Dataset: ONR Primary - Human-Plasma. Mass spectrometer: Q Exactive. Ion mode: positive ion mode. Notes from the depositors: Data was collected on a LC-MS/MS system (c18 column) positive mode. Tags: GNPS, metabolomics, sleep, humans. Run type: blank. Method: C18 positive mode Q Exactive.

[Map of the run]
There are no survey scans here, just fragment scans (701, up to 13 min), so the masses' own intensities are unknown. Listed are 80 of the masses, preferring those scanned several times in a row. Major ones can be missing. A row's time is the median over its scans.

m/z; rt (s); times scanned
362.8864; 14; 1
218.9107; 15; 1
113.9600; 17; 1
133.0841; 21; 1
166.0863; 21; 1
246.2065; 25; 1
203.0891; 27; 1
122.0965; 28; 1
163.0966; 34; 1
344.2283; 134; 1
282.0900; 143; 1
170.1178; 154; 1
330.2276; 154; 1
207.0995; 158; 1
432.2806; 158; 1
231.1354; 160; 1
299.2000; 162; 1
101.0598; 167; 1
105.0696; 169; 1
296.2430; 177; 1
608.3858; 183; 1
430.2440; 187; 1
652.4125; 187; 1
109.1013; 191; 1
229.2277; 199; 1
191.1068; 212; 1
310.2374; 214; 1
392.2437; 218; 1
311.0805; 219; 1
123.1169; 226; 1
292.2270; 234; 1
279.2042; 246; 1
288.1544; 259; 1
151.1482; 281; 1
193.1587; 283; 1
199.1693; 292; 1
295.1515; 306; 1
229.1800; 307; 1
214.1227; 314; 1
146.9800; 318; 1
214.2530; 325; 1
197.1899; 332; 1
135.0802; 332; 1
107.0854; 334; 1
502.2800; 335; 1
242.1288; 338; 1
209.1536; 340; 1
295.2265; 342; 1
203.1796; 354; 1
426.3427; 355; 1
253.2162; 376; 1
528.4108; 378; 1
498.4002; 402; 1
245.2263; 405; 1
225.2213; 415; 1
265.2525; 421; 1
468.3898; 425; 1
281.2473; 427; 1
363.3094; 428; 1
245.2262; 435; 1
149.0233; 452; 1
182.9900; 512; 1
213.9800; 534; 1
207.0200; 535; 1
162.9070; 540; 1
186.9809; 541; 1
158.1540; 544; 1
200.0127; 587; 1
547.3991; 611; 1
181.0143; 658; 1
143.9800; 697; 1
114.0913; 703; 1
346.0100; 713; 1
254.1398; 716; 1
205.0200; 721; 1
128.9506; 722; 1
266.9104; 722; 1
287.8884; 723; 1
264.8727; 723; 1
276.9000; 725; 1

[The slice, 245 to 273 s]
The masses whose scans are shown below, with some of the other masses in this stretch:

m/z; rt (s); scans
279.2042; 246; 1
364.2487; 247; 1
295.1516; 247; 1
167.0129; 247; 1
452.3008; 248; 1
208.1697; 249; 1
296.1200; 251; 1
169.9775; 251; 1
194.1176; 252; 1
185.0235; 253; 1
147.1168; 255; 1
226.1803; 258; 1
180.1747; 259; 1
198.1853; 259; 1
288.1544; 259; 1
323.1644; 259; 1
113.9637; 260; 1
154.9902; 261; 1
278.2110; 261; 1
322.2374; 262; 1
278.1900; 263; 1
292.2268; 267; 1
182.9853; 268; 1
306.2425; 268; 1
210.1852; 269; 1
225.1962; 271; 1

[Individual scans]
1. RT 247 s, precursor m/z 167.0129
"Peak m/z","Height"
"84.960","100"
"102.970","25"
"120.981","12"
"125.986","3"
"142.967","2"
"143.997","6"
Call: Reads as inorganic or metal-containing ion.

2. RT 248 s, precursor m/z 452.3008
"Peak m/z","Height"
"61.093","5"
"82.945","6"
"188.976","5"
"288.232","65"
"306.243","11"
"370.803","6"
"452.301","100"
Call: Best ion formula, uncertain: C25H42NO6+.
Fragment ions: 288.232: C19H30NO+; 306.243: C19H32NO2+; 452.301: precursor

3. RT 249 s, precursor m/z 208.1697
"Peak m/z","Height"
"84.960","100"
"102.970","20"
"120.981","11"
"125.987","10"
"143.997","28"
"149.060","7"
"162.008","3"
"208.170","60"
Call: Best ion formula, uncertain: C13H22NO+. This scan alone may not settle the call. Much of the strong signal is not assigned to this ion.

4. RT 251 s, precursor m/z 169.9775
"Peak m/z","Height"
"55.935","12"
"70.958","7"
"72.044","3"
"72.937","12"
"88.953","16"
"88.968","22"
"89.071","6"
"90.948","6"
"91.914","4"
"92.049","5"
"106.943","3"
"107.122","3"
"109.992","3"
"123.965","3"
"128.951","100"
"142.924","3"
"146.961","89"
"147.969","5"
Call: Reads as inorganic or metal-containing ion.

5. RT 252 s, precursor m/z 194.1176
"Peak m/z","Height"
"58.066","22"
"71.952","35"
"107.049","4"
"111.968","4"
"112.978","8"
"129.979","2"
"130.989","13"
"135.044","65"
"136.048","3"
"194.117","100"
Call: Ion C11H16NO2+, likely [M]+ of C11H16NO2; structure open.
Ranked candidates for C11H16NO2 [M]+: (4-carboxyphenyl)methyl-trimethylazanium, C[N+](C)(C)Cc1ccc(C(=O)O)cc1: 0.48; (3-carboxyphenyl)methyl-trimethylazanium, C[N+](C)(C)Cc1cccc(C(=O)O)c1: 0.03; none of these: 0.49
Fragment ions: 58.066: C3H8N+; 107.049: C7H7O+ (C4H9NO lost); 135.044: C8H7O2+ (C3H9N lost); 194.117: precursor

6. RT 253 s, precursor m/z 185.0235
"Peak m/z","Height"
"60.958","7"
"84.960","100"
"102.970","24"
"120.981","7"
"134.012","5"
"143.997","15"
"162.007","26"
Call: Probably not a sample metabolite as such: calcium adduct ion, CaC5H9N2O3+.

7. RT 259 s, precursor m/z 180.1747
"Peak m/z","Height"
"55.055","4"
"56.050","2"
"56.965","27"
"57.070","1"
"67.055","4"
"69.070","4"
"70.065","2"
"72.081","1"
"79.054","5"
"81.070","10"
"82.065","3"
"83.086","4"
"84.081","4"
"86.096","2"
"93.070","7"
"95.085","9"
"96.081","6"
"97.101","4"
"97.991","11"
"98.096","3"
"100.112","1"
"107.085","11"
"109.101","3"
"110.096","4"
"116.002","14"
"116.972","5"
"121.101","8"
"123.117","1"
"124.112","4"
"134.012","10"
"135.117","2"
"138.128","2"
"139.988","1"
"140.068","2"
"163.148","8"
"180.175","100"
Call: The ion is C12H22N+. May be an in-source fragment.
Fragment ions: 55.055: C4H7+; 56.050: C3H6N+; 57.070: C4H9+; 67.055: C5H7+; 69.070: C5H9+; 70.065: C4H8N+; 72.081: C4H10N+; 79.054: C6H7+; 81.070: C6H9+ (C6H13N lost); 82.065: C5H8N+ (C7H14 lost); 83.086: C6H11+ (C6H11N lost); 84.081: C5H10N+ (C7H12 lost); 86.096: C5H12N+ (C7H10 lost); 93.070: C7H9+ (C5H13N lost); 95.085: C7H11+ (C5H11N lost); 96.081: C6H10N+ (C6H12 lost); 97.101: C7H13+ (C5H9N lost); 98.096: C6H12N+ (C6H10 lost); 100.112: C6H14N+ (C6H8 lost); 107.085: C8H11+ (C4H11N lost); 109.101: C8H13+ (C4H9N lost); 110.096: C7H12N+ (C5H10 lost); 121.101: C9H13+ (C3H9N lost); 123.117: C9H15+ (C3H7N lost); 124.112: C8H14N+ (C4H8 lost); 135.117: C10H15+ (C2H7N lost); 138.128: C9H16N+ (C3H6 lost); 163.148: C12H19+ (NH3 lost); 180.175: precursor

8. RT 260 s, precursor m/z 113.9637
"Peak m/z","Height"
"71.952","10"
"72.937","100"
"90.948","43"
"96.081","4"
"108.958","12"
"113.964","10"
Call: Probably not a sample metabolite as such: iron adduct ion, FeC2H4NO+.

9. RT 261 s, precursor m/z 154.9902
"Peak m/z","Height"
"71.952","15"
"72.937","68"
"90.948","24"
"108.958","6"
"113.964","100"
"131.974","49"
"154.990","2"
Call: Reads as inorganic or metal-containing ion.

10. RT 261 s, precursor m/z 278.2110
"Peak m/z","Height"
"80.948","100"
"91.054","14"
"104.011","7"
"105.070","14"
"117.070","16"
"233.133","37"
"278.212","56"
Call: Best ion formula, uncertain: C17H28NO2+. This scan alone may not settle the call.

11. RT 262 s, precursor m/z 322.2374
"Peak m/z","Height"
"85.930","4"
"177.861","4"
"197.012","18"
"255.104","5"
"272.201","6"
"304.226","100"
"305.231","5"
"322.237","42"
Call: The ion is C19H32NO3+. This scan alone may not settle the call.
Ranked candidates for C19H31NO3 [M+H]+: CCCCCCCCC1CCC(O)c2[nH]c(C)c(OC)c(=O)c21: 0.14; CCCCCCCCC1CCCc2[nH]c(CO)c(OC)c(=O)c21: 0.04; none of these: 0.82
Fragment ions: 272.201: C18H26NO+; 304.226: C19H30NO2+ (H2O lost); 322.237: precursor

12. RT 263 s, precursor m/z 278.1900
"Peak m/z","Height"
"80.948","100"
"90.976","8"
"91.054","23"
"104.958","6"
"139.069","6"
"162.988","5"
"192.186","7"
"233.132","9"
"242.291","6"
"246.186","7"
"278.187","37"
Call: The ion is C20H24N+. This scan alone may not settle the call.

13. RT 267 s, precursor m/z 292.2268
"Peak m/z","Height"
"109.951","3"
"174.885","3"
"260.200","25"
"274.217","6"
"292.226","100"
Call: Ion C18H30NO2+, likely [M+H]+ of C18H29NO2; structure open.
Ranked candidates for C18H29NO2 [M+H]+: COCCC1(CO)CCCN(CCCc2ccccc2)C1: 0.37; COCCCC1(CO)CCCN(CCc2ccccc2)C1: 0.11; none of these: 0.52
Fragment ions: 260.200: C17H26NO+ (CH4O lost); 274.217: C18H28NO+ (H2O lost); 292.226: precursor

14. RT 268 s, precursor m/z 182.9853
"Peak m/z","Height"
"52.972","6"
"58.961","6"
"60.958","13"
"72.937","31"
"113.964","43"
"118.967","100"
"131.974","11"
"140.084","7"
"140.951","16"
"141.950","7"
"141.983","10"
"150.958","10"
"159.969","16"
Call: Reads as inorganic or metal-containing ion.

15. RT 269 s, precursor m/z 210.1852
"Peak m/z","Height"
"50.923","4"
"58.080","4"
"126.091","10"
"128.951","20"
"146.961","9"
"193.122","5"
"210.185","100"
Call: Reads as inorganic or metal-containing ion.

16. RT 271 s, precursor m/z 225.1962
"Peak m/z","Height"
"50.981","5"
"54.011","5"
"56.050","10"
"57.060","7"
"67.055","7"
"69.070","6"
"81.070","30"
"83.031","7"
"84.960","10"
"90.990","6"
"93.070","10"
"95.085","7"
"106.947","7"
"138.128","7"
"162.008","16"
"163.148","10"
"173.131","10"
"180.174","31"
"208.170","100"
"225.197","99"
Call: The ion is C13H25N2O+.
Fragment ions: 56.050: C3H6N+; 67.055: C5H7+; 69.070: C5H9+; 81.070: C6H9+; 93.070: C7H9+; 95.085: C7H11+; 138.128: C9H16N+ (C4H9NO lost); 163.148: C12H19+ (CH6N2O lost); 180.174: C12H22N+ (CH3NO lost); 208.170: C13H22NO+ (NH3 lost); 225.197: precursor

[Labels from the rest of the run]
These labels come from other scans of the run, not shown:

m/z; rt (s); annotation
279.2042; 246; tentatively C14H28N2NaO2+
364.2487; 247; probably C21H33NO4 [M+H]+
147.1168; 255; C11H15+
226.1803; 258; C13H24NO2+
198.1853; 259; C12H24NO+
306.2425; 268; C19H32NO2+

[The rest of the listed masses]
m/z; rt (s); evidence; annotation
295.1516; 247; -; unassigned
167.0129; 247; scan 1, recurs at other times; probably an inorganic or metal-containing ion (perhaps background, or a peak's tail)
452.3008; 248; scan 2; tentatively C25H42NO6+
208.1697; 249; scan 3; tentatively C13H22NO+ (the spectrum may be mixed)
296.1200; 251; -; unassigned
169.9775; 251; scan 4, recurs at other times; probably an inorganic or metal-containing ion (perhaps background, or a peak's tail)
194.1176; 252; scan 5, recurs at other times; probably C11H16NO2 [M]+ (perhaps background, or a peak's tail)
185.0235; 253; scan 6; probably a calcium adduct ion
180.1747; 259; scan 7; probably C12H22N+
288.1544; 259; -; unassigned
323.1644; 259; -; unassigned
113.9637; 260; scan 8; probably an iron adduct ion
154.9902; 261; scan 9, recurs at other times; probably an inorganic or metal-containing ion (perhaps background, or a peak's tail)
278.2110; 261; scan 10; tentatively C17H28NO2+
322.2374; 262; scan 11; probably C19H32NO3+
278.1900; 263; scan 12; probably C20H24N+
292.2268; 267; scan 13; probably C18H29NO2 [M+H]+
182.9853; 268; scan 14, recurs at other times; probably an inorganic or metal-containing ion (perhaps background, or a peak's tail)
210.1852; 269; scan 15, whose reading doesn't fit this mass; unassigned
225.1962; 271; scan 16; C13H25N2O+